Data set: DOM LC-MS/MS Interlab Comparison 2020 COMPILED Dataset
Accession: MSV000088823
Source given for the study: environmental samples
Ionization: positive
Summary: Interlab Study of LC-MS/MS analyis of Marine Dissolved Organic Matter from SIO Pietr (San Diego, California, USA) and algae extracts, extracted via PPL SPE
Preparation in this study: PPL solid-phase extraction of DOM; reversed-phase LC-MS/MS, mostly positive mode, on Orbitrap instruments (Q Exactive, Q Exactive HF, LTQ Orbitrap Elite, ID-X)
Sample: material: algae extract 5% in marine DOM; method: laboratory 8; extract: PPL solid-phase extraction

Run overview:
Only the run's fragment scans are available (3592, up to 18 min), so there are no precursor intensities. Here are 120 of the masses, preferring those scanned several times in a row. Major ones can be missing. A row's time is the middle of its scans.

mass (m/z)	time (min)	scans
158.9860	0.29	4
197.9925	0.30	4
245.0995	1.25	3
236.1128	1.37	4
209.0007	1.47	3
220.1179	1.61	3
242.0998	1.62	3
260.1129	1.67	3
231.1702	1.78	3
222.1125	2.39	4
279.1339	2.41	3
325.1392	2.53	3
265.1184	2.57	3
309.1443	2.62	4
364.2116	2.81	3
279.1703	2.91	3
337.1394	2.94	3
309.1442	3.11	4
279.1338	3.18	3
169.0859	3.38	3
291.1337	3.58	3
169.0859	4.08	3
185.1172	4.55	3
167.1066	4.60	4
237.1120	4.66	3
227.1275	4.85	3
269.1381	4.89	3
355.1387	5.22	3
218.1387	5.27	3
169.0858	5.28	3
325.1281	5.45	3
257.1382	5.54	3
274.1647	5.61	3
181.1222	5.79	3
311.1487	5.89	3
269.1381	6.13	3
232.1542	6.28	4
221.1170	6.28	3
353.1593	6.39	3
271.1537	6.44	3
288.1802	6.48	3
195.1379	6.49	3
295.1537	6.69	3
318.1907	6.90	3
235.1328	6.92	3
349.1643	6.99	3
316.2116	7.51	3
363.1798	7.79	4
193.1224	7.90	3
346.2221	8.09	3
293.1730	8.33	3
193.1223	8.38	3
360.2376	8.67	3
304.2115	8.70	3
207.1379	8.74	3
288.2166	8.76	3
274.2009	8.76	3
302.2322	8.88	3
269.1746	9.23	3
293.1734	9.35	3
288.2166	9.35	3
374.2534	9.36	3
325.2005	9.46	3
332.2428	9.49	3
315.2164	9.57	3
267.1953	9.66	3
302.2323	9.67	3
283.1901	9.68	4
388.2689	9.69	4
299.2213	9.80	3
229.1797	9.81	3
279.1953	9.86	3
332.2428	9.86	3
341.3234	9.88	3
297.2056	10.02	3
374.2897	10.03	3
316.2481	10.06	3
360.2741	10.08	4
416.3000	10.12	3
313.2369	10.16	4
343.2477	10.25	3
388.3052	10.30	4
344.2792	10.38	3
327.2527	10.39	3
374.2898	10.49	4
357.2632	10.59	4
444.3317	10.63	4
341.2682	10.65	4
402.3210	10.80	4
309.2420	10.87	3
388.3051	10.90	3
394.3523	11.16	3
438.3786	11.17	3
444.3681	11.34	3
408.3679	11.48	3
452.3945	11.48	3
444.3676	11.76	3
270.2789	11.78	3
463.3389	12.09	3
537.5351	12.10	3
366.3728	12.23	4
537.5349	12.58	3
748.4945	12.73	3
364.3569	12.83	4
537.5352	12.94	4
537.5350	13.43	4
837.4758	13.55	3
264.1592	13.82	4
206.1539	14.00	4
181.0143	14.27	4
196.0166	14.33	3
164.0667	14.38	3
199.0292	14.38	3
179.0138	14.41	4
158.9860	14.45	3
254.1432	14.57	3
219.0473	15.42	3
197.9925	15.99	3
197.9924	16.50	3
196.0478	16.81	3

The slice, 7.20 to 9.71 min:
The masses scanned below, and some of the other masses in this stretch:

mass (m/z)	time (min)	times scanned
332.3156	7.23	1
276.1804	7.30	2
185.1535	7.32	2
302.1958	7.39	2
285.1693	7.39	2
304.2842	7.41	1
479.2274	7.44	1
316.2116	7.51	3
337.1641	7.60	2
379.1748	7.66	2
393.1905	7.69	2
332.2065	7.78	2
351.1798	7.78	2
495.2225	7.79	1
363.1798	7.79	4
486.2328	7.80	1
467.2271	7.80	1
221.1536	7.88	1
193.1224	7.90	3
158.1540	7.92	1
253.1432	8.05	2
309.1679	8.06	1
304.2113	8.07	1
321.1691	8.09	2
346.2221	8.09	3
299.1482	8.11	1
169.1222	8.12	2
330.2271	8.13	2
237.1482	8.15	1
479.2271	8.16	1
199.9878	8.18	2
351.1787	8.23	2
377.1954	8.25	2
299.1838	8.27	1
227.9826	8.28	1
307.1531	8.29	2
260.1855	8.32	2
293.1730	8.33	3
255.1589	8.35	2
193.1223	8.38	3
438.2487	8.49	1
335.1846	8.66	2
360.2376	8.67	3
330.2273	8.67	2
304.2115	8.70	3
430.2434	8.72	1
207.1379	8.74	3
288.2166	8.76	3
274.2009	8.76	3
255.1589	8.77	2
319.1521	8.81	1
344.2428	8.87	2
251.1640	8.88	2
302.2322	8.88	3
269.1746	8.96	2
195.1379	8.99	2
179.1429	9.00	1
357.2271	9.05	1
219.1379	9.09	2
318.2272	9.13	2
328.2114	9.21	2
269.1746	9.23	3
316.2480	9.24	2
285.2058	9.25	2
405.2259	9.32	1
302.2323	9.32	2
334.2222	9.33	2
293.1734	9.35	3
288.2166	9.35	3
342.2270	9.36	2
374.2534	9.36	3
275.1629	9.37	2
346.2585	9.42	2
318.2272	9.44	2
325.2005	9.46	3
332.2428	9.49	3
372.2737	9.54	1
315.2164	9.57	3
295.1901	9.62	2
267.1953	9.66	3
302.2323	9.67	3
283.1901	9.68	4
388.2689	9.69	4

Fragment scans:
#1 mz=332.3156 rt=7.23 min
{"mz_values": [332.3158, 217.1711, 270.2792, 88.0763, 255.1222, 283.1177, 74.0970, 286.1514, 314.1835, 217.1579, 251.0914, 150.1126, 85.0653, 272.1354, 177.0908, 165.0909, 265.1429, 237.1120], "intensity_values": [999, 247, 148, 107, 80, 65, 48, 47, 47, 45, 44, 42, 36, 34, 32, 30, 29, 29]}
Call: Low-mass fragments fit 150.1126 C6H16NO3+, 88.0763 C4H10NO+, 85.0653 C5H9O+, 74.0970 C4H12N+.

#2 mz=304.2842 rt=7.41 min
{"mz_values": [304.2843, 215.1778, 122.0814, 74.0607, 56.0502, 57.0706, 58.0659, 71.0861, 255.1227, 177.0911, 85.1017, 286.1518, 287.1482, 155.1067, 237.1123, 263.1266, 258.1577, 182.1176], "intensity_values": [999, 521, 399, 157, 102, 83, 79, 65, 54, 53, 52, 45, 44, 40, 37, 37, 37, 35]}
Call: Best ion formula, uncertain: C17H38NO3+. Estimated probability 0.57.
Peak assignments: m/z 56.0502 C3H6N+; m/z 57.0706 C4H9+; m/z 58.0659 C3H8N+; m/z 71.0861 C5H11+; m/z 74.0607 C3H8NO+; m/z 85.1017 C6H13+; m/z 122.0814 C4H12NO3+; m/z 155.1067 C9H15O2+; m/z 304.2843 C17H38NO3+ (precursor)

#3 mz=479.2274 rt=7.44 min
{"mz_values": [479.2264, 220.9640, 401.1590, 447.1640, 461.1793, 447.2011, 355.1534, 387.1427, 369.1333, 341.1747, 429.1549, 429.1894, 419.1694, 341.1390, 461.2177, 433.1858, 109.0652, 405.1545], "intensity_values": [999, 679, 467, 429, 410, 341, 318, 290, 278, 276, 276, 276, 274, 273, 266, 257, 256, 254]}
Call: Best ion formula, uncertain: C25H35O9+.

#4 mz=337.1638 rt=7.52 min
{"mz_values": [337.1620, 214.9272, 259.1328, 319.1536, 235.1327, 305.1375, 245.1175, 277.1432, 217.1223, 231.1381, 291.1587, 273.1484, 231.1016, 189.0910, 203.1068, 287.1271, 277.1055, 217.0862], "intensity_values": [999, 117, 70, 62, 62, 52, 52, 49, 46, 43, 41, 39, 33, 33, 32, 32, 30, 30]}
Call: Precursor loses H2O to 319.1536, CH4O to 305.1375, CH2O2 to 291.1587, C2H4O2 to 277.1432.

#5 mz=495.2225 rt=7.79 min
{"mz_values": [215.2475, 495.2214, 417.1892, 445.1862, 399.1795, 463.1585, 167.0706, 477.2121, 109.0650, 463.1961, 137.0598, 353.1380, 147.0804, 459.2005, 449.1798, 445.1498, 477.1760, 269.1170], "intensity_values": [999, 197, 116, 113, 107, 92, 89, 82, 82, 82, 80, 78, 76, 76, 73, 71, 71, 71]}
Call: Best ion formula, uncertain: C25H35O10+.

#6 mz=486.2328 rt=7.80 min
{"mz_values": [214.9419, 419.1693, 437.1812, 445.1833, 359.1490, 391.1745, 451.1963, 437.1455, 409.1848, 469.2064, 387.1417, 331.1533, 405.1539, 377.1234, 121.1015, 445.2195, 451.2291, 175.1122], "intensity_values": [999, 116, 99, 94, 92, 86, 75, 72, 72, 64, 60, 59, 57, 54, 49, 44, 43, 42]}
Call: Best ion formula, uncertain: C23H36NO10+. Some main peaks are unassigned, so the spectrum may be mixed.

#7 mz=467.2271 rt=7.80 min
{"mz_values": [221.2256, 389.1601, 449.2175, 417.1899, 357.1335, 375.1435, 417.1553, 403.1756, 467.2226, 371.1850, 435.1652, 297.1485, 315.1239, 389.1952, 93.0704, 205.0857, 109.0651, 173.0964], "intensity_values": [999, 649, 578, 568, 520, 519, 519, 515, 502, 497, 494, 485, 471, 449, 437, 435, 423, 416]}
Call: Composition C24H35O9+; not identified further. Estimated probability 0.94.
Peak assignments: m/z 93.0704 C7H9+; m/z 109.0651 C7H9O+; m/z 173.0964 C12H13O+; m/z 205.0857 C12H13O3+; m/z 371.1850 C22H27O5+; m/z 389.1601 C21H25O7+; m/z 403.1756 C22H27O7+; m/z 449.2175 C24H33O8+ loss of H2O

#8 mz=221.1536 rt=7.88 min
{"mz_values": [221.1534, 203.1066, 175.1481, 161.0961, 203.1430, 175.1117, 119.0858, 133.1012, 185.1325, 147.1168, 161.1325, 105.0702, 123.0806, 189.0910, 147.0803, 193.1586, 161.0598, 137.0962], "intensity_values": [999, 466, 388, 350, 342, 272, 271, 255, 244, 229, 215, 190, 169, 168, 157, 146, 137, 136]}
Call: Composition C14H21O2+; not identified further. Estimated probability 1.00.
Peak assignments: m/z 105.0702 C8H9+; m/z 119.0858 C9H11+; m/z 123.0806 C8H11O+ loss of C6H10O; m/z 133.1012 C10H13+ loss of C4H8O2; m/z 137.0962 C9H13O+ loss of C5H8O; m/z 147.0803 C10H11O+ loss of C4H10O; m/z 147.1168 C11H15+ loss of C3H6O2; m/z 161.0961 C11H13O+ loss of C3H8O; m/z 161.1325 C12H17+ loss of C2H4O2; m/z 175.1117 C12H15O+ loss of C2H6O; m/z 175.1481 C13H19+ loss of CH2O2; m/z 185.1325 C14H17+ loss of 2 H2O; m/z 193.1586 C13H21O+ loss of CO; m/z 203.1430 C14H19O+ loss of H2O; m/z 221.1534 C14H21O2+ (precursor)

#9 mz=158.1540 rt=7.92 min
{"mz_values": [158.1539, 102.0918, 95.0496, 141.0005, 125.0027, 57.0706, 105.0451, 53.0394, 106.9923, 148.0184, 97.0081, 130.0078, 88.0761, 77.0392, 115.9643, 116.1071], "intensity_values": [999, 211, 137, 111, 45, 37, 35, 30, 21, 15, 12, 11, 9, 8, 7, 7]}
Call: C9H20NO+; most likely C9H19NO as [M+H]+. No structure assigned.

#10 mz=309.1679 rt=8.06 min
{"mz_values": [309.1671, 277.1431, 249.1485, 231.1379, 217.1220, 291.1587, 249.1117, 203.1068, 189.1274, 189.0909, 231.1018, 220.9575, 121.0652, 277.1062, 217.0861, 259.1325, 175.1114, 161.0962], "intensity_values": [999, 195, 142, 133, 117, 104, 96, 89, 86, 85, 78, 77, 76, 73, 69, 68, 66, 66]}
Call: Precursor loses H2O to 291.1587, CH4O to 277.1431, C2H4O2 to 249.1485.

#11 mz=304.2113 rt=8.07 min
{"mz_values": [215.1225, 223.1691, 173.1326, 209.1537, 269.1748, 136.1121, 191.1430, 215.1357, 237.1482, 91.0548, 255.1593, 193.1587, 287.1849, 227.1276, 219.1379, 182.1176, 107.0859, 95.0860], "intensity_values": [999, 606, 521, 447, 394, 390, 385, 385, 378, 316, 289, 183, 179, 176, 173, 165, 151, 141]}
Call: Best ion formula, uncertain: C15H30NO5+. A better scan would help confirm this. Estimated probability 0.89.
Peak assignments: m/z 91.0548 C7H7+; m/z 95.0860 C7H11+; m/z 107.0859 C8H11+; m/z 173.1326 C13H17+; m/z 191.1430 C13H19O+; m/z 193.1587 C13H21O+; m/z 209.1537 C13H21O2+; m/z 219.1379 C14H19O2+; m/z 223.1691 C14H23O2+; m/z 227.1276 C12H19O4+; m/z 237.1482 C14H21O3+; m/z 255.1593 C14H23O4+; m/z 269.1748 C15H25O4+ loss of H2O + NH3; m/z 287.1849 C15H27O5+ loss of NH3

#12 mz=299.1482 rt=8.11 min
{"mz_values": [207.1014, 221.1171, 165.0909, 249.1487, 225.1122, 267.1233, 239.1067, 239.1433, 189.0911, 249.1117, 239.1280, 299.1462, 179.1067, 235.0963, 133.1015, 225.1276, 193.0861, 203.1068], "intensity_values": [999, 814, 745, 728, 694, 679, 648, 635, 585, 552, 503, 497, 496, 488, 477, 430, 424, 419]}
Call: C15H23O6+; most likely C15H22O6 as [M+H]+. No structure assigned. A better scan would help confirm this. Estimated probability 0.78.
Peak assignments: m/z 133.1015 C10H13+; m/z 165.0909 C10H13O2+; m/z 179.1067 C11H15O2+; m/z 189.0911 C12H13O2+; m/z 193.0861 C11H13O3+; m/z 203.1068 C13H15O2+; m/z 207.1014 C12H15O3+ loss of C3H8O3; m/z 221.1171 C13H17O3+ loss of C2H6O3; m/z 225.1122 C12H17O4+ loss of C3H6O2; m/z 235.0963 C13H15O4+; m/z 239.1280 C13H19O4+ loss of C2H4O2; m/z 249.1117 C14H17O4+; m/z 267.1233 C14H19O5+ loss of CH4O; m/z 299.1462 C15H23O6+ (precursor)

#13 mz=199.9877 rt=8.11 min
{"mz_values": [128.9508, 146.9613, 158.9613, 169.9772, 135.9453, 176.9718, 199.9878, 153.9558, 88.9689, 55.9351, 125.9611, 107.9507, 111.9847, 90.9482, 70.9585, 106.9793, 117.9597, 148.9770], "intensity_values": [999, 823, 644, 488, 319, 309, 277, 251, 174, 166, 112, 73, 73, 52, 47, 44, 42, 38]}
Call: Reads as inorganic or metal-containing ion. Estimated probability 0.80.

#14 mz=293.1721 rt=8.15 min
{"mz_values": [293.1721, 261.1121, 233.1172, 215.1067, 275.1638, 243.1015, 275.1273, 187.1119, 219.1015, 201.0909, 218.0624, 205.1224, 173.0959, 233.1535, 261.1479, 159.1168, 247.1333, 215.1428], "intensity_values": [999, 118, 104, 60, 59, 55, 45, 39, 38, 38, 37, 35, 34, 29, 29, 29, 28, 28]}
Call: Composition C15H26NaO4+; not identified further. This ion alone may not settle the call.

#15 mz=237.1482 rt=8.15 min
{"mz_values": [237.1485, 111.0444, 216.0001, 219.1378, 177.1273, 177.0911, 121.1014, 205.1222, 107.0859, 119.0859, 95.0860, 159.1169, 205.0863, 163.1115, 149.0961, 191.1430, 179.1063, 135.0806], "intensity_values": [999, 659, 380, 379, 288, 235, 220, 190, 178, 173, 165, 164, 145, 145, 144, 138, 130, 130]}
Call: C14H21O3+; most likely C14H20O3 as [M+H]+. No structure assigned. Estimated probability 0.85.
Peak assignments: m/z 95.0860 C7H11+; m/z 107.0859 C8H11+; m/z 111.0444 C6H7O2+; m/z 119.0859 C9H11+; m/z 121.1014 C9H13+; m/z 135.0806 C9H11O+; m/z 149.0961 C10H13O+ loss of C4H8O2; m/z 159.1169 C12H15+ loss of C2H6O3; m/z 163.1115 C11H15O+ loss of C3H6O2; m/z 177.0911 C11H13O2+ loss of C3H8O; m/z 177.1273 C12H17O+ loss of C2H4O2; m/z 179.1063 C11H15O2+ loss of C3H6O; m/z 191.1430 C13H19O+ loss of CH2O2; m/z 205.1222 C13H17O2+ loss of CH4O; m/z 219.1378 C14H19O2+ loss of H2O; m/z 237.1485 C14H21O3+ (precursor)

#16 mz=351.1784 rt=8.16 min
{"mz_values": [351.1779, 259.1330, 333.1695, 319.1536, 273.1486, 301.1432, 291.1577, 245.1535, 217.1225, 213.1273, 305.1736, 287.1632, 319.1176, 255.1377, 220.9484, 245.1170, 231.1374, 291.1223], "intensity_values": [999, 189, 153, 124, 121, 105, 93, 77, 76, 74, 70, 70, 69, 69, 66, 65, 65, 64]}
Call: Precursor loses H2O to 333.1695, CH4O to 319.1536, CH2O2 to 305.1736, C2H4O2 to 291.1577.

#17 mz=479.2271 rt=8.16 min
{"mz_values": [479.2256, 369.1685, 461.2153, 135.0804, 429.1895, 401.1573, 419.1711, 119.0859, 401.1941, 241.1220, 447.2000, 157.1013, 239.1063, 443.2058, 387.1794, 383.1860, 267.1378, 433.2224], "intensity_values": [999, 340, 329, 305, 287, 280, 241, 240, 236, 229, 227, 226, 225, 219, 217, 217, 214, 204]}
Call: C25H35O9+; most likely C25H34O9 as [M+H]+. No structure assigned.

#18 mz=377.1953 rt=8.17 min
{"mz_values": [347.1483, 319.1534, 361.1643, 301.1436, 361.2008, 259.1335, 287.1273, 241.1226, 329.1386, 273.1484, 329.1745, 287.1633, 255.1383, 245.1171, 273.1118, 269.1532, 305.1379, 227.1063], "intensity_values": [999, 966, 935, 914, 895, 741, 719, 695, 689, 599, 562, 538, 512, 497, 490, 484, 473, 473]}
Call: C21H29O6+; most likely C21H28O6 as [M+H]+. No structure assigned. Estimated probability 0.83.
Peak assignments: m/z 227.1063 C15H15O2+; m/z 241.1226 C16H17O2+; m/z 245.1171 C15H17O3+; m/z 255.1383 C17H19O2+; m/z 259.1335 C16H19O3+; m/z 269.1532 C18H21O2+; m/z 273.1118 C16H17O4+; m/z 273.1484 C17H21O3+; m/z 287.1273 C17H19O4+ loss of C4H10O2; m/z 301.1436 C18H21O4+ loss of C3H8O2; m/z 329.1386 C19H21O5+; m/z 329.1745 C20H25O4+ loss of CH4O2; m/z 361.1643 C20H25O6+ loss of CH4

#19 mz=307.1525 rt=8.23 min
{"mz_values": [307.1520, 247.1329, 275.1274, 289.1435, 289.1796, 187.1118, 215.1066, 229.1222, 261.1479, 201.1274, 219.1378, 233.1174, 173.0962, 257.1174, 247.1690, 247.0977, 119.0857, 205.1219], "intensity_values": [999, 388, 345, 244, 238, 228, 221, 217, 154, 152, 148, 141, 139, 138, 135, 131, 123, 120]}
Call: Best ion formula, uncertain: C15H24NaO5+. This ion alone may not settle the call. Estimated probability 0.83.
Peak assignments: m/z 119.0857 C9H11+; m/z 173.0962 C12H13O+; m/z 187.1118 C13H15O+; m/z 201.1274 C14H17O+; m/z 205.1219 C13H17O2+; m/z 215.1066 C14H15O2+; m/z 219.1378 C14H19O2+; m/z 229.1222 C15H17O2+; m/z 233.1174 C14H17O3+; m/z 247.1329 C15H19O3+; m/z 307.1520 C15H24NaO5+ (precursor)

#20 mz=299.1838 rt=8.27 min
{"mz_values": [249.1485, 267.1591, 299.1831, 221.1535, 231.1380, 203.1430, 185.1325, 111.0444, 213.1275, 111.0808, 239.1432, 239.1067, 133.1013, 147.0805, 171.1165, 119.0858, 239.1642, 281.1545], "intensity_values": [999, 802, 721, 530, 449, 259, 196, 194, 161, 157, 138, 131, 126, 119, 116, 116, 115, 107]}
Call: Precursor loses CH4O to 267.1591, C2H4O2 to 239.1642. Low-mass fragments fit 133.1013 C10H13+, 119.0858 C9H11+, 111.0808 C7H11O+, 111.0444 C6H7O2+.

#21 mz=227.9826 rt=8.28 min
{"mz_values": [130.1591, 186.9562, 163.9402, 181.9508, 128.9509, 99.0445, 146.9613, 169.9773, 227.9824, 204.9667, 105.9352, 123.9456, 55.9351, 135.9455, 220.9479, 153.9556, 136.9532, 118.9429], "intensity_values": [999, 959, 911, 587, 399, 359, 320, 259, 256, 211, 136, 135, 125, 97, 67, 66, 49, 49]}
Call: Reads as inorganic or metal-containing ion. Estimated probability 0.80.

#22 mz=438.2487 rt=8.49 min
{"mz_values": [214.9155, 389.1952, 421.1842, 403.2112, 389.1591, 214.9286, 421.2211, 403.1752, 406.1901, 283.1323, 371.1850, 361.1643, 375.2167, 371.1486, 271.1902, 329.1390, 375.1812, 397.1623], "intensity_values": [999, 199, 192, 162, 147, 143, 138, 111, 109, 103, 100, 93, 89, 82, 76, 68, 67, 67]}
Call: Best ion formula, uncertain: C23H36NO7+. Some main peaks are unassigned, so the spectrum may be mixed.

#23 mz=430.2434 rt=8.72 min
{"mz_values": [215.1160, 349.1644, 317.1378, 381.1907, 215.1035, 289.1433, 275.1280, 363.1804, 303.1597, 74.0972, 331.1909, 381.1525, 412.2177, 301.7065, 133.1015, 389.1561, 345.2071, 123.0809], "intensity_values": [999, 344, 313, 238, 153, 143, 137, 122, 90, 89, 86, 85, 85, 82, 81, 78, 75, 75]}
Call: Low-mass fragments fit 133.1015 C10H13+, 123.0809 C8H11O+.

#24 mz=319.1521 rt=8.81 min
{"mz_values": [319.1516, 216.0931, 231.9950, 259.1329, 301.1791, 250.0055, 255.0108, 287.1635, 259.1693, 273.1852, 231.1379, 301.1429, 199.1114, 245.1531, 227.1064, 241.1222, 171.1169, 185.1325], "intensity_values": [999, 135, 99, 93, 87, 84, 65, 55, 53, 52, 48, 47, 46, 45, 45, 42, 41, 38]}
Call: Precursor loses H2O to 301.1429, C2H2O3 to 245.1531. Low-mass fragments fit 171.1169 C13H15+.

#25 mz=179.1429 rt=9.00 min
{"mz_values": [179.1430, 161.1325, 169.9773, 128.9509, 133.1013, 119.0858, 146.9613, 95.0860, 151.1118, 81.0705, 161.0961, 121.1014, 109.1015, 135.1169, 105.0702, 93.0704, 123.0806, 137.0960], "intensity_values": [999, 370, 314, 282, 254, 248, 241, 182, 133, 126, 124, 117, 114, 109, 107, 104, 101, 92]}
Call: Best ion formula, uncertain: C12H19O+. Estimated probability 0.59.
Peak assignments: m/z 81.0705 C6H9+ loss of C6H10O; m/z 93.0704 C7H9+ loss of C5H10O; m/z 95.0860 C7H11+ loss of C5H8O; m/z 105.0702 C8H9+ loss of C4H10O; m/z 109.1015 C8H13+ loss of C4H6O; m/z 119.0858 C9H11+ loss of C3H8O; m/z 121.1014 C9H13+ loss of C3H6O; m/z 123.0806 C8H11O+ loss of C4H8; m/z 133.1013 C10H13+ loss of C2H6O; m/z 135.1169 C10H15+ loss of C2H4O; m/z 137.0960 C9H13O+ loss of C3H6; m/z 151.1118 C10H15O+ loss of C2H4; m/z 161.1325 C12H17+ loss of H2O; m/z 179.1430 C12H19O+ (precursor)

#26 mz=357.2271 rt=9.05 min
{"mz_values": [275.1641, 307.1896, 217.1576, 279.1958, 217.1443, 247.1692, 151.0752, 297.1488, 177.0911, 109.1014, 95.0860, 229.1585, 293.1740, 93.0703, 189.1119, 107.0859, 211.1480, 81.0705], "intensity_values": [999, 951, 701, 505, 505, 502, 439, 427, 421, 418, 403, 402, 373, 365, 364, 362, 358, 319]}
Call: Best ion formula, uncertain: C19H33O6+. Estimated probability 0.88.
Peak assignments: m/z 81.0705 C6H9+; m/z 93.0703 C7H9+; m/z 95.0860 C7H11+; m/z 107.0859 C8H11+; m/z 109.1014 C8H13+; m/z 151.0752 C9H11O2+; m/z 177.0911 C11H13O2+; m/z 189.1119 C9H17O4+; m/z 211.1480 C16H19+; m/z 217.1443 C11H21O4+; m/z 229.1585 C16H21O+; m/z 247.1692 C16H23O2+; m/z 275.1641 C17H23O3+; m/z 279.1958 C17H27O3+ loss of C2H6O3

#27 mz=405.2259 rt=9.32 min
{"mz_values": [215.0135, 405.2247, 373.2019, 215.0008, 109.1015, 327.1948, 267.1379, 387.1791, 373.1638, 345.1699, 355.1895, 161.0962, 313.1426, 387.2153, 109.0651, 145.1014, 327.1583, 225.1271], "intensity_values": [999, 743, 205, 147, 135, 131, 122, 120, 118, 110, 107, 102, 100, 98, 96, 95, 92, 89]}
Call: Low-mass fragments fit 145.1014 C11H13+, 109.1015 C8H13+, 109.0651 C7H9O+.

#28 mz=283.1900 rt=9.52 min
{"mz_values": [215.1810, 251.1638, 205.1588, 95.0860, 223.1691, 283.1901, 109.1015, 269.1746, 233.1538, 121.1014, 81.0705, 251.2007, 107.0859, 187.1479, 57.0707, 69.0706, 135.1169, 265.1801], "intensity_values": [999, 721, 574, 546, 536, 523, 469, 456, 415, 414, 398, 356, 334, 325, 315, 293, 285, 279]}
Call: Composition C16H27O4+; not identified further. Estimated probability 1.00.
Peak assignments: m/z 57.0707 C4H9+; m/z 69.0706 C5H9+; m/z 81.0705 C6H9+; m/z 95.0860 C7H11+; m/z 107.0859 C8H11+; m/z 109.1015 C8H13+; m/z 121.1014 C9H13+; m/z 135.1169 C10H15+; m/z 187.1479 C14H19+; m/z 205.1588 C14H21O+ loss of C2H6O3; m/z 223.1691 C14H23O2+ loss of C2H4O2; m/z 233.1538 C15H21O2+; m/z 251.1638 C15H23O3+ loss of CH4O; m/z 265.1801 C16H25O3+ loss of H2O; m/z 269.1746 C15H25O4+ loss of CH2; m/z 283.1901 C16H27O4+ (precursor)

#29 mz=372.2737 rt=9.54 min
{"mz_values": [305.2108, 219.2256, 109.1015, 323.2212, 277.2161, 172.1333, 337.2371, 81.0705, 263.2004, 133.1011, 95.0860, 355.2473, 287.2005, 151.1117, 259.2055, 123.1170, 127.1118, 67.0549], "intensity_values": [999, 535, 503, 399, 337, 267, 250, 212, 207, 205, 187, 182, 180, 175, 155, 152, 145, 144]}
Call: Best ion formula, uncertain: C20H38NO5+. Estimated probability 0.79.
Peak assignments: m/z 67.0549 C5H7+; m/z 81.0705 C6H9+; m/z 95.0860 C7H11+; m/z 109.1015 C8H13+; m/z 123.1170 C9H15+; m/z 127.1118 C8H15O+; m/z 133.1011 C10H13+; m/z 151.1117 C10H15O+; m/z 172.1333 C9H18NO2+; m/z 259.2055 C18H27O+; m/z 263.2004 C17H27O2+; m/z 277.2161 C18H29O2+; m/z 287.2005 C19H27O2+; m/z 305.2108 C19H29O3+; m/z 337.2371 C20H33O4+ loss of H2O + NH3

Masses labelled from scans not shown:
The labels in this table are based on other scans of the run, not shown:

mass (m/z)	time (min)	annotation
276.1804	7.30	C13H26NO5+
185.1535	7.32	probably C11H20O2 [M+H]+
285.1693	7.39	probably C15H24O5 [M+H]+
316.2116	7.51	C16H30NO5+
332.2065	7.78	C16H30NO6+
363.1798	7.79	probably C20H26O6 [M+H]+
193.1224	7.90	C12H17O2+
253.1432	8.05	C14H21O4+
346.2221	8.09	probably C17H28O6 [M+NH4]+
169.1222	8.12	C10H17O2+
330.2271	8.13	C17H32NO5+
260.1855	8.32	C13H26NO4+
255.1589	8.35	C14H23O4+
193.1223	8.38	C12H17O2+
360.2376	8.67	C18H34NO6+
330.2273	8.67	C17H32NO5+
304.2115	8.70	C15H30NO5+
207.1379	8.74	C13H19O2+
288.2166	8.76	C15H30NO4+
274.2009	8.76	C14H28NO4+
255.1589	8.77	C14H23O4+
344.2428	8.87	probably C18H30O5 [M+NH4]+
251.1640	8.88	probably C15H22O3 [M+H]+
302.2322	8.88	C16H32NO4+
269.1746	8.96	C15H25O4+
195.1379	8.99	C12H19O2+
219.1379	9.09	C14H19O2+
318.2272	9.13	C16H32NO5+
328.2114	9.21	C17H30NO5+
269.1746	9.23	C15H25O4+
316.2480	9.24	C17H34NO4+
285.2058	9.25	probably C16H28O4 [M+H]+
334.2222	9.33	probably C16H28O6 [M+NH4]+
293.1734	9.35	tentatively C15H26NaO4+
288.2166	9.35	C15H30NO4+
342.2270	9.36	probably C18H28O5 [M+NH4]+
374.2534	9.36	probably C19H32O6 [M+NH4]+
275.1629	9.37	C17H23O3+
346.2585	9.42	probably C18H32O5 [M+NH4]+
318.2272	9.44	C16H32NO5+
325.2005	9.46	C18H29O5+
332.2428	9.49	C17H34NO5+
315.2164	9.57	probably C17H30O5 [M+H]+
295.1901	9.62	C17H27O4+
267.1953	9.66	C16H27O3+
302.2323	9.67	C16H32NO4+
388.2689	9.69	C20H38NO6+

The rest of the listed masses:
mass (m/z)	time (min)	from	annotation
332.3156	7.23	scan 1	unknown
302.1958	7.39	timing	probably [M+NH4]+ of the molecule that gives 285.1693 (C15H24O5)
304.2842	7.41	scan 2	tentatively C17H38NO3+
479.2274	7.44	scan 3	tentatively C25H35O9+
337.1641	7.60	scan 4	unknown
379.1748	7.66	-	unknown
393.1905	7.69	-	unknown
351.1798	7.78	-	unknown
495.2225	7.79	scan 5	tentatively C25H35O10+
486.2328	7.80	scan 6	tentatively C23H36NO10+ (the spectrum may be mixed)
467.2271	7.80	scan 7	C24H35O9+
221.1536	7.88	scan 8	C14H21O2+
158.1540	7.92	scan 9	probably C9H19NO [M+H]+
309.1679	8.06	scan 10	unknown
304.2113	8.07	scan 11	tentatively C15H30NO5+
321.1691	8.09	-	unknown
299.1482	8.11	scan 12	probably C15H22O6 [M+H]+
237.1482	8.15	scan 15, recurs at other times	probably C14H20O3 [M+H]+ (perhaps background, or a peak's tail)
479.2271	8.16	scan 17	probably C25H34O9 [M+H]+
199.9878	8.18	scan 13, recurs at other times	probably an inorganic or metal-containing ion (perhaps background, or a peak's tail)
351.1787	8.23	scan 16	unknown
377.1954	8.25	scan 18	probably C21H28O6 [M+H]+
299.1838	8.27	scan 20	unknown
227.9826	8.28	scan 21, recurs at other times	probably an inorganic or metal-containing ion (perhaps background, or a peak's tail)
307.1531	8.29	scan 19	tentatively C15H24NaO5+
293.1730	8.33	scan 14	probably C15H26NaO4+
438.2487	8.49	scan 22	tentatively C23H36NO7+ (the spectrum may be mixed)
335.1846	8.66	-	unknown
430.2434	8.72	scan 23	unknown
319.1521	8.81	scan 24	unknown
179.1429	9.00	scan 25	tentatively C12H19O+
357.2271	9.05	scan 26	tentatively C19H33O6+
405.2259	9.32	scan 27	unknown
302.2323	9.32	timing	probably [M+NH4]+ of the molecule that gives 285.2058 (C16H28O4)
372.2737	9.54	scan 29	tentatively C20H38NO5+
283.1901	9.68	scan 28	C16H27O4+

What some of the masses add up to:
- At 7.39 min, 2 masses probably come from one molecule, C15H24O5: 285.1693 [M+H]+ and 302.1958 [M+NH4]+.
- At 9.25 min, 2 masses probably come from one molecule, C16H28O4: 285.2058 [M+H]+ and 302.2323 [M+NH4]+.